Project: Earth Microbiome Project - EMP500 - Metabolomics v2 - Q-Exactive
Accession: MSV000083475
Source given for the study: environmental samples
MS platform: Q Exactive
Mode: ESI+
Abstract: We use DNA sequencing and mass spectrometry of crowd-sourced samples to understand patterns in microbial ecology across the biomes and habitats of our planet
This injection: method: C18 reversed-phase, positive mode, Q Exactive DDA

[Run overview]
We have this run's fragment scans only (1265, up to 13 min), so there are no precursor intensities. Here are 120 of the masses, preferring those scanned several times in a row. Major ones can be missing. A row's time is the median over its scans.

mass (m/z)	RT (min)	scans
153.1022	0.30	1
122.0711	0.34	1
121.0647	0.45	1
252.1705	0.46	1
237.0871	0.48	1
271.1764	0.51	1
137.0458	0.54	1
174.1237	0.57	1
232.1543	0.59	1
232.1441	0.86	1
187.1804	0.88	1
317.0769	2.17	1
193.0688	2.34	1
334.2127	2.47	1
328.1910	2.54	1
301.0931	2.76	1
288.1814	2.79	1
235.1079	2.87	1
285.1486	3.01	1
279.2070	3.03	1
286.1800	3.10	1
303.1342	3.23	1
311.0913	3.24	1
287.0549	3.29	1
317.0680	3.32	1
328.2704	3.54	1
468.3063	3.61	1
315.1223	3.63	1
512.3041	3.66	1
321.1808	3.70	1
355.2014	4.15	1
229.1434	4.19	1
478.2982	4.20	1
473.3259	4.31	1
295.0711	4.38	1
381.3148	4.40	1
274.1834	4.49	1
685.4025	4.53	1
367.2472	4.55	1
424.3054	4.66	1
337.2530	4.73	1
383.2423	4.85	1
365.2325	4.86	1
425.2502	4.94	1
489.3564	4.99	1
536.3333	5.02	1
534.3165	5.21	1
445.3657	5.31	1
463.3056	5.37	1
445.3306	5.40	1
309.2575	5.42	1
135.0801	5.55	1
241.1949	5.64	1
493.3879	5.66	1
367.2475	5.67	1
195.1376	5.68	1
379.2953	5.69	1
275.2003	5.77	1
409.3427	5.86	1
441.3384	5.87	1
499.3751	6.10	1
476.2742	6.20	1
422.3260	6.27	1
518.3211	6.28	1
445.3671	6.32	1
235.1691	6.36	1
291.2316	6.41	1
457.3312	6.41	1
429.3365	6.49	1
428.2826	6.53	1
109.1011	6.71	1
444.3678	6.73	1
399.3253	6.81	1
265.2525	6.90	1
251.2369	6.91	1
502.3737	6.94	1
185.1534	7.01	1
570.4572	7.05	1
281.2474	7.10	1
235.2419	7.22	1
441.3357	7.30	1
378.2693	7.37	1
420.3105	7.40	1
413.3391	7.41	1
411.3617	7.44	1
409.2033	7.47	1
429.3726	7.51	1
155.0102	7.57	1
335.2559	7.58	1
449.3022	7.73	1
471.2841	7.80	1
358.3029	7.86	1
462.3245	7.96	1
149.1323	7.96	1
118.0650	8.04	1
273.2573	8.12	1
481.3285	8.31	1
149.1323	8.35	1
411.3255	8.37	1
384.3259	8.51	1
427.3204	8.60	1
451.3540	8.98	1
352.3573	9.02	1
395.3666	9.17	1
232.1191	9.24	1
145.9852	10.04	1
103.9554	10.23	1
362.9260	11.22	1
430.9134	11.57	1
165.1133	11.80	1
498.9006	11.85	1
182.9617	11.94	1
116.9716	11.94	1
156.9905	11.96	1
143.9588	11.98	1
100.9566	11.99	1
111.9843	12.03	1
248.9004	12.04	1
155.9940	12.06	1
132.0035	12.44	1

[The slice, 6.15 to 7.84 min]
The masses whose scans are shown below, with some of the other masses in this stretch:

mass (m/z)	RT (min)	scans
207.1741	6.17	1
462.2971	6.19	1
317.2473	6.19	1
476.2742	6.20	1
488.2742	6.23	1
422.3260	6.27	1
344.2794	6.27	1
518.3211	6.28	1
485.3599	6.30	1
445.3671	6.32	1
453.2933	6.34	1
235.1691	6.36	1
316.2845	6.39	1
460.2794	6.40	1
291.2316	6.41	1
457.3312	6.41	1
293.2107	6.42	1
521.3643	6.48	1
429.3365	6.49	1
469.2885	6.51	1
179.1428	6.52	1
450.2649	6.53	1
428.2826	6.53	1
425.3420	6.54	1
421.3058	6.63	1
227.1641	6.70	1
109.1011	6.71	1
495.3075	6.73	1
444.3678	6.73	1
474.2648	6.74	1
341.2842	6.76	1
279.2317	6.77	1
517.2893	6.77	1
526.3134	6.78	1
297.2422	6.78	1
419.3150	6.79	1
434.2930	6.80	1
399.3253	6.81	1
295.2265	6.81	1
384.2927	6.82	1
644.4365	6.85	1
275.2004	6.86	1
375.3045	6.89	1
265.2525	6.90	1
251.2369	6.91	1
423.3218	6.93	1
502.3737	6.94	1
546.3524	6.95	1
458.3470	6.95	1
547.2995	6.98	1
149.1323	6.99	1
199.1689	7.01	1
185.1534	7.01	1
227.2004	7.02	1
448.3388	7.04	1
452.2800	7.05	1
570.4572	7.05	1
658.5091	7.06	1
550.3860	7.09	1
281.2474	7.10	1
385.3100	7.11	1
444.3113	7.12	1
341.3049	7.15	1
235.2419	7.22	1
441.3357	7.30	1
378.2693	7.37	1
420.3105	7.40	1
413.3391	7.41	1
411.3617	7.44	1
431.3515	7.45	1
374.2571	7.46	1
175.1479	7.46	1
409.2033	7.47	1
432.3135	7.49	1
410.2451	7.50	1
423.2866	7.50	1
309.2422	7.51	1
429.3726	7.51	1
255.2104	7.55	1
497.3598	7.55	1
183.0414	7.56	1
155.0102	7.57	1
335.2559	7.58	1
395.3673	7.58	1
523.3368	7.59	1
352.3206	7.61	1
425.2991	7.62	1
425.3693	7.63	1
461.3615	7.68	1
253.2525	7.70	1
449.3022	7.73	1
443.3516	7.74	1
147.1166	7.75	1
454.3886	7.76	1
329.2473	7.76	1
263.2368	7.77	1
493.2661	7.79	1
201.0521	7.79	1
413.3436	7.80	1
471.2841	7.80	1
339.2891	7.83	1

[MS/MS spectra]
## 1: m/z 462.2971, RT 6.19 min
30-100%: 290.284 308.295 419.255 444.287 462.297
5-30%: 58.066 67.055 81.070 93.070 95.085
Probably LPE O-18:3, C23H44NO6P, as [M+H]+.
Peak assignments: 58.066: C3H8N+; 67.055: C5H7+; 81.070: C6H9+; 93.070: C7H9+; 95.085: C7H11+; 290.284: C20H36N+; 308.295: C20H38NO+; 419.255: C21H40O6P+ loss of C2H5N; 444.287: C23H43NO5P+ loss of H2O; 462.297: precursor

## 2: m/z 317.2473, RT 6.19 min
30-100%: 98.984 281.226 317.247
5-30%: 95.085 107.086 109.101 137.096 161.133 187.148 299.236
C21H33O2+; most likely C21H32O2 as [M+H]+. No structure assigned. Class: Steroids and steroid derivatives.
Peak assignments: 95.085: C7H11+; 107.086: C8H11+; 109.101: C8H13+; 137.096: C9H13O+; 161.133: C12H17+; 187.148: C14H19+; 281.226: C21H29+ loss of 2 H2O; 317.247: precursor
Structure candidates for C21H32O2 [M+H]+, most likely first: 23% 5beta-pregnan-3,20-dione, CC(=O)C1CCC2C3CCC4CC(=O)CCC4(C)C3CCC12C; 11% CC1=C2CC(O)CCC2(C)C2CCC3(C)C(=O)C(C)CC3C2C1; 5% CC1=C2CCC3C(CCC4(C)C3CCC4(C)O)C2(C)CCC1=O; 4% Aglawone, CC=C1C(=O)CC2C3CCC4CC(O)CCC4(C)C3CCC12C; 4% CC(=O)C1(C)CCC2C3CCC4CC(O)CCC45C(CC21C)C35; 53% not listed

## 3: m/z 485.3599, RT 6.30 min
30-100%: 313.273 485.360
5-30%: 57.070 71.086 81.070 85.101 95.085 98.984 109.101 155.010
Small ions: 109.101 C8H13+, 95.085 C7H11+, 85.101 C6H13+, 81.070 C6H9+, 71.086 C5H11+, 57.070 C4H9+. Candidate ion formulas, none certain: C29H50NaO4+ 0.12.

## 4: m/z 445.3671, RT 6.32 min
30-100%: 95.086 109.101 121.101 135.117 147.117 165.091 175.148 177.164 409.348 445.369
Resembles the [M+H]+ spectrum of Dipterocarpol (CC(C)=CCCC(C)(O)C1CCC2(C)C1CCC1C3(C)CCC(=O)C(C)(C)C3CCC12C, m/z 443.3884); the precursor differs by +O -CH2. Formula C29H48O3, [M+H]+. The formula is firmer than the structure.
Peak assignments: 95.086: C7H11+; 109.101: C8H13+; 147.117: C11H15+; 175.148: C13H19+; 177.164: C13H21+; 445.369: precursor

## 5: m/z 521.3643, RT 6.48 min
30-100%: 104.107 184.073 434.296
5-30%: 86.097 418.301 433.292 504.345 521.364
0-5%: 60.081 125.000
Small ions: 104.107 C5H14NO+, 86.097 C5H12N+. Commonly read as 104.107 (choline), though other structures fit.

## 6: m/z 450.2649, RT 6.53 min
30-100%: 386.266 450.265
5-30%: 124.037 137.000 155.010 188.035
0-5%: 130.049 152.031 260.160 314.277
C23H41NNaO4S+; most likely C23H41NO4S as [M+Na]+. No structure assigned. Class: Carboxylic acids and derivatives. Another ion of the same compound would help confirm this.
Peak assignments: 124.037: C4H7NNaO2+; 130.049: C5H8NO3+; 152.031: C5H7NNaO3+; 386.266: C22H37NNaO3+ loss of CH4OS; 450.265: precursor

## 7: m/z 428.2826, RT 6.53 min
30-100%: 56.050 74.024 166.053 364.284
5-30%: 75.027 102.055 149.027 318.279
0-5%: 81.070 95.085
Elutes with scan 6, and the two masses fit one molecule, C23H41NO4S, as [M+Na]+ there and [M+H]+ here. So this ion is probably C23H42NO4S+.
Peak assignments: 56.050: C3H6N+; 74.024: C2H4NO2+; 75.027: C3H7S+; 81.070: C6H9+; 95.085: C7H11+; 102.055: C4H8NO2+; 149.027: C5H9O3S+; 166.053: C5H12NO3S+; 318.279: C21H36NO+; 364.284: C22H38NO3+ loss of CH4OS

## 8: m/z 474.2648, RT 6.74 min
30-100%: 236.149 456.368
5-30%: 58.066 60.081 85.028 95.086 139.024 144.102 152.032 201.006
Ion formula probably C25H41NNaO4S+. This scan alone may not settle the call.

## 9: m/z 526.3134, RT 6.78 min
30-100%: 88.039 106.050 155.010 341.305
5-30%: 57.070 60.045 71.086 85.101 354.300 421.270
[M+H]+ of C24H48NO9P. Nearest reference: LPS 18:0; the fit is partial. Branching and the place of the chain on the backbone are not determined. Compound class: lysophosphatidylserine.
Peak assignments: 106.050: C3H8NO3+; 155.010: C3H8O5P+; 341.305: C21H41O3+; 354.300: C21H40NO3+; 421.270: C21H42O6P+

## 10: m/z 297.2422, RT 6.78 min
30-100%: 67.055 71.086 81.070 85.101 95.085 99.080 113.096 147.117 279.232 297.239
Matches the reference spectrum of FA 18:1;O2: C18H34O4, ion [M+H-H2O]+. Compound class: fatty acid.
Peak assignments: 67.055: C5H7+; 71.086: C5H11+; 81.070: C6H9+; 85.101: C6H13+; 95.085: C7H11+; 99.080: C6H11O+; 113.096: C7H13O+; 147.117: C11H15+; 279.232: C18H31O2+ loss of H2O; 297.239: precursor

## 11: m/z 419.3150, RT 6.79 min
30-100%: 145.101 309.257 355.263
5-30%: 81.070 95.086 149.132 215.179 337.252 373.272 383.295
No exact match. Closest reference: a known compound, CC(CCC(=O)OCCCO)C1CCC2C3CCC4CC(O)CCC4(C)C3CC(=O)C12C ([M+H]+ 449.3262), shifted by -30.0106 (-CH2O). That gives C26H42O4 ([M+H]+).
Peak assignments: 81.070: C6H9+; 95.086: C7H11+; 145.101: C11H13+; 149.132: C11H17+; 215.179: C16H23+; 309.257: C23H33+; 337.252: C24H33O+; 355.263: C24H35O2+; 383.295: C26H39O2+ loss of 2 H2O

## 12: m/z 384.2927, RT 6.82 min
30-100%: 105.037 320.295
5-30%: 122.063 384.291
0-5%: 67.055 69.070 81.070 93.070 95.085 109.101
Ion formula probably C22H42NO2S+.
Peak assignments: 81.070: C6H9+; 105.037: C4H9OS+; 122.063: C4H12NOS+; 320.295: C21H38NO+ loss of CH4OS; 384.291: precursor

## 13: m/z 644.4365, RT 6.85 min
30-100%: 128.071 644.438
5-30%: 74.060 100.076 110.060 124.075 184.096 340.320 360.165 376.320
Candidate ion formulas, none certain: C34H62NO10+ 0.71. Under C34H62NO10+: assigned ions: 376.320 C24H42NO2+, 360.165 C16H26NO8+, 340.320 C21H42NO2+, 184.096 C9H14NO3+.

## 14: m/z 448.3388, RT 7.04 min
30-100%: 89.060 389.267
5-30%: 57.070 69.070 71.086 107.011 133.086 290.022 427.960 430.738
Composition C25H47NNaO4+; not identified further. Class: Fatty Acyls. Another ion of the same compound would help confirm this.
Peak assignments: 57.070: C4H9+; 69.070: C5H9+; 71.086: C5H11+; 107.011: C4H4NaO2+; 389.267: C22H38NaO4+ loss of C3H9N

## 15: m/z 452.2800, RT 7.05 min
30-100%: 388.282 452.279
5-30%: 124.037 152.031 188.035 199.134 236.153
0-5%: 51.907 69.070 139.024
C23H43NNaO4S+; most likely C23H43NO4S as [M+Na]+. No structure assigned. Class: Carboxylic acids and derivatives.
Peak assignments: 69.070: C5H9+; 124.037: C4H7NNaO2+; 152.031: C5H7NNaO3+; 188.035: C5H11NNaO3S+; 388.282: C22H39NNaO3+ loss of CH4OS; 452.279: precursor

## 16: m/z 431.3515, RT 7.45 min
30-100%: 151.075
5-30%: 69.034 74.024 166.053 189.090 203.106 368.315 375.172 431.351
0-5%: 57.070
Ion formula probably C28H47O3+.
Peak assignments: 57.070: C4H9+; 69.034: C4H5O+; 151.075: C9H11O2+; 189.090: C12H13O2+; 203.106: C13H15O2+; 431.351: precursor

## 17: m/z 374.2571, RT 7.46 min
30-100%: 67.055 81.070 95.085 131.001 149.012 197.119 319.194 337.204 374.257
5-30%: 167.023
Small ions: 95.085 C7H11+, 81.070 C6H9+, 67.055 C5H7+.

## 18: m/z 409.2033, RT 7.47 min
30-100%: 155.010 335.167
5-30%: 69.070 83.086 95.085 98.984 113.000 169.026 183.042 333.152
Small ions: 95.085 C7H11+, 83.086 C6H11+, 69.070 C5H9+. Candidate ion formulas, none certain: C16H34NaO10+ 0.10.

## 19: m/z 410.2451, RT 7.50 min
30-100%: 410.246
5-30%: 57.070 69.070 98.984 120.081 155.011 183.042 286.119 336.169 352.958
Composition C27H33NNaO+; not identified further. Another ion of the same compound would help confirm this.
Peak assignments: 57.070: C4H9+; 69.070: C5H9+; 120.081: C8H10N+; 286.119: C18H17NNaO+; 410.246: precursor

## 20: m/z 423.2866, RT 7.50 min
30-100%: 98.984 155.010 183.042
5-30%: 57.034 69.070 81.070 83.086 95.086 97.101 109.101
Probably LPA O-18:1, C21H43O6P, as [M+H]+.
Peak assignments: 57.034: C3H5O+; 69.070: C5H9+; 81.070: C6H9+; 83.086: C6H11+; 95.086: C7H11+; 97.101: C7H13+; 98.984: H4O4P+; 109.101: C8H13+; 155.010: C3H8O5P+; 183.042: C5H12O5P+

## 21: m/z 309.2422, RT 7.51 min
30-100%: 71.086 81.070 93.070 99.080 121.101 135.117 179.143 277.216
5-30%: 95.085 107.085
Tentatively the lipid FA 18:3;O methyl ester (C19H32O3, [M+H]+).
Peak assignments: 71.086: C5H11+; 81.070: C6H9+; 93.070: C7H9+; 95.085: C7H11+; 99.080: C6H11O+; 107.085: C8H11+; 179.143: C12H19O+; 277.216: C18H29O2+ loss of CH4O

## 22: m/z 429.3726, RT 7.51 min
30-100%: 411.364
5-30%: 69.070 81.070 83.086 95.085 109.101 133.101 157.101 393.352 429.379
C29H49O2+; most likely C29H48O2 as [M+H]+. No structure assigned. Class: Steroids and steroid derivatives.
Peak assignments: 69.070: C5H9+; 81.070: C6H9+; 83.086: C6H11+; 95.085: C7H11+; 109.101: C8H13+; 133.101: C10H13+; 157.101: C12H13+; 393.352: C29H45+ loss of 2 H2O
Structure candidates for C29H48O2 [M+H]+, most likely first: 9% 6alpha-hydroxystigmast-4-en-3-one, CCC(CCC(C)C1CCC2C3CC(O)C4=CC(=O)CCC4(C)C3CCC12C)C(C)C; 8% CCC(CCC(C)C1CCC2C3C(=O)C=C4CC(O)CCC4(C)C3CCC12C)C(C)C; 83% not listed

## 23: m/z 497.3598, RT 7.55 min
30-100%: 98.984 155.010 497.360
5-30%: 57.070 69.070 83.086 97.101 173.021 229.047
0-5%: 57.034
Ion formula probably C30H50NaO4+. Another ion of the same compound would help confirm this.
Peak assignments: 57.070: C4H9+; 69.070: C5H9+; 83.086: C6H11+; 97.101: C7H13+; 173.021: C8H6NaO3+; 229.047: C11H10NaO4+; 497.360: precursor

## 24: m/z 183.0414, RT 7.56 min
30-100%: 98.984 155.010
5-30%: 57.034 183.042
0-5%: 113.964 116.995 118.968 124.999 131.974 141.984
C5H12O5P+; most likely C5H11O5P as [M+H]+. No structure assigned.
Peak assignments: 57.034: C3H5O+; 98.984: H4O4P+ loss of C5H8O; 155.010: C3H8O5P+ loss of C2H4; 183.042: precursor
Structure candidates for C5H11O5P [M+H]+, most likely first: 20% ethyl oxiran-2-ylmethyl hydrogen phosphate, CCOP(=O)(O)OCC1CO1; 9% CCOP1(=O)OCC(CO)O1 (in silico); 3% CCOP1(=O)OCC(O)CO1 (in silico); 68% not listed

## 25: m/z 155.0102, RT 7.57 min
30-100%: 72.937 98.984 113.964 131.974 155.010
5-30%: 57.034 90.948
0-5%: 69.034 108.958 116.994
Composition C3H8O5P+; not identified further. Much of the strong signal is not assigned to this ion.

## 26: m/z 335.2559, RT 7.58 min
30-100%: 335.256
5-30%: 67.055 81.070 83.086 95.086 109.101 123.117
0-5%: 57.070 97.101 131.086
Ion formula probably C19H36NaO3+.
Peak assignments: 57.070: C4H9+; 67.055: C5H7+; 81.070: C6H9+; 83.086: C6H11+; 95.086: C7H11+; 97.101: C7H13+; 109.101: C8H13+; 123.117: C9H15+; 131.086: C10H11+; 335.256: precursor

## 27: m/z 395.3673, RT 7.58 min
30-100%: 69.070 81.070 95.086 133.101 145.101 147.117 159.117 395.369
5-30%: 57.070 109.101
C29H47+; most likely C29H50O2 as [M+H-2H2O]+. No structure assigned. Class: Steroids and steroid derivatives.
Peak assignments: 57.070: C4H9+; 69.070: C5H9+; 81.070: C6H9+; 95.086: C7H11+; 109.101: C8H13+; 133.101: C10H13+; 145.101: C11H13+; 147.117: C11H15+; 159.117: C12H15+; 395.369: precursor

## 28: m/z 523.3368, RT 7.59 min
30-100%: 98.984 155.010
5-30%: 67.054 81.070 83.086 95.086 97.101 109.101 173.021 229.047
Ion formula probably C26H52O8P+. Class: Glycerophospholipids.
Peak assignments: 67.054: C5H7+; 81.070: C6H9+; 83.086: C6H11+; 95.086: C7H11+; 97.101: C7H13+; 98.984: H4O4P+; 109.101: C8H13+; 155.010: C3H8O5P+; 173.021: C3H10O6P+; 229.047: C6H14O7P+

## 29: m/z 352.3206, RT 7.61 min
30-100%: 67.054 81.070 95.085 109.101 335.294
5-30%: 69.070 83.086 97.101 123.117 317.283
C22H42NO2+; most likely C22H38O2 as [M+NH4]+. No structure assigned. Class: Fatty Acyls.
Peak assignments: 67.054: C5H7+; 69.070: C5H9+; 81.070: C6H9+; 83.086: C6H11+; 95.085: C7H11+; 97.101: C7H13+; 109.101: C8H13+; 123.117: C9H15+; 335.294: C22H39O2+ loss of NH3

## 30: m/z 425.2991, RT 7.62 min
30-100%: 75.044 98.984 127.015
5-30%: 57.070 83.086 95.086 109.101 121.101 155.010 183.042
Small ions: 109.101 C8H13+, 95.086 C7H11+, 83.086 C6H11+, 75.044 C3H7O2+, 57.070 C4H9+.

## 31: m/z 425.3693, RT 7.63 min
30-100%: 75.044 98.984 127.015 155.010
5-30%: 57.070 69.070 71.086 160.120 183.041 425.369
Small ions: 75.044 C3H7O2+, 71.086 C5H11+, 69.070 C5H9+, 57.070 C4H9+.

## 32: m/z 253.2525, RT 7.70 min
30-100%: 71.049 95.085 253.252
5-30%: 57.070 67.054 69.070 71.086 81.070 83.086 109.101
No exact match. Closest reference: stearic acid, CCCCCCCCCCCCCCCCCC(=O)O ([M+H-H2O]+ 267.2682), shifted by -14.0157 (-CH2). That gives C17H33O+. The formula is firmer than the structure.
Peak assignments: 57.070: C4H9+; 67.054: C5H7+; 69.070: C5H9+; 71.049: C4H7O+; 71.086: C5H11+; 81.070: C6H9+; 83.086: C6H11+; 95.085: C7H11+; 109.101: C8H13+; 253.252: precursor

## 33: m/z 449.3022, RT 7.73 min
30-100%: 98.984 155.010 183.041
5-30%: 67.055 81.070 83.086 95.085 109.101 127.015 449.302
Tentatively the lipid LPA O-20:2 (C23H45O6P, [M+H]+).
Peak assignments: 67.055: C5H7+; 81.070: C6H9+; 83.086: C6H11+; 95.085: C7H11+; 98.984: H4O4P+; 109.101: C8H13+; 127.015: C2H8O4P+; 155.010: C3H8O5P+; 183.041: C5H12O5P+; 449.302: precursor

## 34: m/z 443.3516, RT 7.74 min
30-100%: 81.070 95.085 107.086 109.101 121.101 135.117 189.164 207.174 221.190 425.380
C29H47O3+; most likely C29H46O3 as [M+H]+. No structure assigned.
Peak assignments: 81.070: C6H9+; 95.085: C7H11+; 107.086: C8H11+; 109.101: C8H13+; 189.164: C14H21+; 207.174: C14H23O+; 221.190: C15H25O+

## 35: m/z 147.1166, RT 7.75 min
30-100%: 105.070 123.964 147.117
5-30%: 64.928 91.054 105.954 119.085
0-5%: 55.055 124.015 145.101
Ion formula probably C11H15+. Much of the strong signal is not assigned to this ion.

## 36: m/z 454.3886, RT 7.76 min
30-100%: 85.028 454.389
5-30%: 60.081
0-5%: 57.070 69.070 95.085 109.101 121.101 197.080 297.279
Composition C27H52NO4+; not identified further. Class: Fatty Acyls.
Peak assignments: 60.081: C3H10N+; 69.070: C5H9+; 85.028: C4H5O2+; 454.389: precursor

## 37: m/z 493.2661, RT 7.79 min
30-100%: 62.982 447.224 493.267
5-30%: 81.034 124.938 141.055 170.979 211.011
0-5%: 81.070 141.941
Comes out with scan 33, and together they fit one molecule, C23H45O6P, as [M+H]+ there and [M+2Na-H]+ here. Without that clue: Mass differences fit C2H6O to 447.224. Small ions: 141.055 C7H9O3+, 81.070 C6H9+, 81.034 C5H5O+.

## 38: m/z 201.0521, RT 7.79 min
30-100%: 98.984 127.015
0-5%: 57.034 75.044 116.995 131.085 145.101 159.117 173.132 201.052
C5H14O6P+; most likely C5H13O6P as [M+H]+. No structure assigned.
Peak assignments: 98.984: H4O4P+; 127.015: C2H8O4P+ loss of C3H6O2; 201.052: precursor
Structure candidates for C5H13O6P [M+H]+, most likely first: 39% 2,3-dihydroxypropyl ethyl hydrogen phosphate, CCOP(=O)(O)OCC(O)CO; 19% 1,3-dihydroxypropan-2-yl ethyl hydrogen phosphate, CCOP(=O)(O)OC(CO)CO; 42% not listed

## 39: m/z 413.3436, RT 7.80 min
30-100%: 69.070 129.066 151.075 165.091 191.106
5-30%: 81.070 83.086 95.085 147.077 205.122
Small ions: 147.077 C5H11N2O3+, 129.066 C5H9N2O2+, 95.085 C7H11+, 83.086 C6H11+, 81.070 C6H9+, 69.070 C5H9+.

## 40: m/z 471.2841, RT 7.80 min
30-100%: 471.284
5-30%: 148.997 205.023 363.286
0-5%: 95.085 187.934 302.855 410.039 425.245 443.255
Elutes with scan 33, and together they fit one molecule, C23H45O6P, as [M+H]+ there and [M+Na]+ here. The ion is then C23H45NaO6P+.
Peak assignments: 95.085: C7H11+; 148.997: C2H7NaO4P+; 205.023: C5H11NaO5P+; 363.286: C21H40NaO3+; 471.284: precursor
Structure candidates for C23H45O6P [M+Na]+, most likely first: 6% CCCCCCCCC=CCCCCCCCC1OCC(COP(=O)(OC)OC)O1; 4% CCCCCCCCC=CCCCCCCCC1OCC(COP(=O)(O)OCC)O1 (in silico); 90% not listed

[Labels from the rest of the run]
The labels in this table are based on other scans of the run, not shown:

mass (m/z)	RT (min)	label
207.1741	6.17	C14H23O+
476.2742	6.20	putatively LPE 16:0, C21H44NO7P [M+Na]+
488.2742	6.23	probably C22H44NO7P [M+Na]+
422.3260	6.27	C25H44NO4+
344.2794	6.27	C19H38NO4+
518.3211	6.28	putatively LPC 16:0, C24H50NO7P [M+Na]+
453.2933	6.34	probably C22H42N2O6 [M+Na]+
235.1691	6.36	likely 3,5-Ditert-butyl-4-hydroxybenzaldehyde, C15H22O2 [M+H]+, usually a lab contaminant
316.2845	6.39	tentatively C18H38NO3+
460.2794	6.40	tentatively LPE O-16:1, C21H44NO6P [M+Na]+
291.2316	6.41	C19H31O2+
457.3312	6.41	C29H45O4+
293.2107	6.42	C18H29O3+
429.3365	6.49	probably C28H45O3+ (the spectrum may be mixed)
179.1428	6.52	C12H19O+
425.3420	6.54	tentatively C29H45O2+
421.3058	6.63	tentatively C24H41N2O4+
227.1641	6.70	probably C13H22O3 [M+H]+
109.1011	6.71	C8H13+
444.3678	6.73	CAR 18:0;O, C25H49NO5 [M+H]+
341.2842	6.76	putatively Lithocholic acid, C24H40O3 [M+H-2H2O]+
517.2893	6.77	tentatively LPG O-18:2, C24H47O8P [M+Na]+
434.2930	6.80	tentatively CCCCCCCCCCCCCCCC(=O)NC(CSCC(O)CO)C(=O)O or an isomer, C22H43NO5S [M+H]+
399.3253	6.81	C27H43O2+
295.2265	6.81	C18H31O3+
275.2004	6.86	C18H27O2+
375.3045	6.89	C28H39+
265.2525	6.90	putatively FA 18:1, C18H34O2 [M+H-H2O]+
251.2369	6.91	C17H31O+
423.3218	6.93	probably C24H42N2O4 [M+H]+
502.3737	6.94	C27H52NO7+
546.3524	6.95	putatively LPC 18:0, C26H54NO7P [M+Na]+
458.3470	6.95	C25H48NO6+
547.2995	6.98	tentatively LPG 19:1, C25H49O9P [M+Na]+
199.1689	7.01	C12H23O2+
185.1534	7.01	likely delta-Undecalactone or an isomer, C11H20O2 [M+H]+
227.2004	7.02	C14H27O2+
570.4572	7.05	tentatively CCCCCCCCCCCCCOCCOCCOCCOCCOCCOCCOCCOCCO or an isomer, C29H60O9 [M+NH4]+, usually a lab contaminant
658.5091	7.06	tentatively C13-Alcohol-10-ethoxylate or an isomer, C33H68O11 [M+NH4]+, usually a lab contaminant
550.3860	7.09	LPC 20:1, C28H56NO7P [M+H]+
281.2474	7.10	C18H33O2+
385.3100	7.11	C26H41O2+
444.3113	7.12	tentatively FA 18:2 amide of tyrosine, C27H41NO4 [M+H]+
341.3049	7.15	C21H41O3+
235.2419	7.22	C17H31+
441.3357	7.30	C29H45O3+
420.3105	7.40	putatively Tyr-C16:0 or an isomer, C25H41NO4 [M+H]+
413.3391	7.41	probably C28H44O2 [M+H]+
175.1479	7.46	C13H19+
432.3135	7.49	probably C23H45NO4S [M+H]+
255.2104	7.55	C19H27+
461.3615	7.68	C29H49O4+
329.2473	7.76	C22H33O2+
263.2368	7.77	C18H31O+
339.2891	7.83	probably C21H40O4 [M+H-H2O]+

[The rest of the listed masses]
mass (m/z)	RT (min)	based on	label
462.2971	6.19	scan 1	likely LPE O-18:3, C23H44NO6P [M+H]+
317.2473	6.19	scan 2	probably C21H32O2 [M+H]+
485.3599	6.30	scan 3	unassigned
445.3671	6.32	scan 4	probably C29H48O3 [M+H]+
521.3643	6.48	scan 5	unassigned
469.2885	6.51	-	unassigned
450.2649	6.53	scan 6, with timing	probably [M+Na]+ of the molecule that gives 428.2826 (C23H41NO4S)
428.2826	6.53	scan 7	probably C23H41NO4S [M+H]+
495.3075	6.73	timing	probably [M+H]+ of the molecule that gives 517.2893 (tentatively LPG O-18:2)
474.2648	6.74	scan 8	tentatively C25H41NNaO4S+
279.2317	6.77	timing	probably [M+H-2H2O]+ of the molecule that gives 297.2422 (putatively FA 18:1;O2)
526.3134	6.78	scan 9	tentatively LPS 18:0 or an isomer, C24H48NO9P [M+H]+
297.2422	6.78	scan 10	putatively FA 18:1;O2, C18H34O4 [M+H-H2O]+
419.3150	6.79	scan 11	probably C26H42O4 [M+H]+
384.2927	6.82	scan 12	tentatively C22H42NO2S+
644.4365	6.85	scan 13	unassigned
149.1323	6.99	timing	probably [M+H-2H2O]+ of the molecule that gives 185.1534 (likely delta-Undecalactone or an isomer)
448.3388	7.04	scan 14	probably C25H47NNaO4+
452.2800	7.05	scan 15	probably C23H43NO4S [M+Na]+
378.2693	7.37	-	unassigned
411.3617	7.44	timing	probably [M+H-H2O]+ of the molecule that gives 429.3726 (C29H48O2)
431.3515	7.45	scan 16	tentatively C28H47O3+
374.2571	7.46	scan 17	unassigned
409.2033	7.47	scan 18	unassigned
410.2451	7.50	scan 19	probably C27H33NNaO+
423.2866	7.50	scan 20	likely LPA O-18:1, C21H43O6P [M+H]+
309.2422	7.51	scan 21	tentatively FA 18:3;O methyl ester, C19H32O3 [M+H]+
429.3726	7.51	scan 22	probably C29H48O2 [M+H]+
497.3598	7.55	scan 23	tentatively C30H50NaO4+
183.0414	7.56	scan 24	probably C5H11O5P [M+H]+
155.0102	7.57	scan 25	probably C3H8O5P+ (the spectrum may be mixed)
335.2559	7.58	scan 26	tentatively C19H36NaO3+
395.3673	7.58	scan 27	probably C29H50O2 [M+H-2H2O]+
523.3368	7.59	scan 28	tentatively C26H52O8P+
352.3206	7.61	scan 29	probably C22H38O2 [M+NH4]+
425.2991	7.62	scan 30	unassigned
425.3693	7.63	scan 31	unassigned
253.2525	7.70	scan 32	C17H33O+
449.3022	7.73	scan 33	tentatively LPA O-20:2, C23H45O6P [M+H]+
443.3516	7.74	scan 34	probably C29H46O3 [M+H]+
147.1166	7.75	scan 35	tentatively C11H15+ (the spectrum may be mixed)
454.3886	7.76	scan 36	C27H52NO4+
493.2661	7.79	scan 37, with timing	probably [M+2Na-H]+ of the molecule that gives 449.3022 (tentatively LPA O-20:2)
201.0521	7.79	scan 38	probably C5H13O6P [M+H]+
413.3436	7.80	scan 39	unassigned
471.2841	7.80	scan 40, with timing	probably [M+Na]+ of the molecule that gives 449.3022 (tentatively LPA O-20:2)

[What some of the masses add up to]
- At 6.53 min, 2 masses probably come from one molecule, C23H41NO4S: 428.2826 [M+H]+ and 450.2649 [M+Na]+.
- At 6.77 min, 2 masses probably come from one molecule, tentatively LPG O-18:2 (C24H47O8P): 517.2893 [M+Na]+ and 495.3075 [M+H]+.
- At 6.78 min, 2 masses probably come from one molecule, putatively FA 18:1;O2 (C18H34O4): 297.2422 [M+H-H2O]+ and 279.2317 [M+H-2H2O]+.
- At 7.01 min, 2 masses probably come from one molecule, likely delta-Undecalactone or an isomer (C11H20O2): 185.1534 [M+H]+ and 149.1323 [M+H-2H2O]+.
- At 7.51 min, 2 masses probably come from one molecule, C29H48O2: 429.3726 [M+H]+ and 411.3617 [M+H-H2O]+.
- At 7.73 min, 3 masses probably come from one molecule, tentatively LPA O-20:2 (C23H45O6P): 449.3022 [M+H]+, 471.2841 [M+Na]+ and 493.2661 [M+2Na-H]+.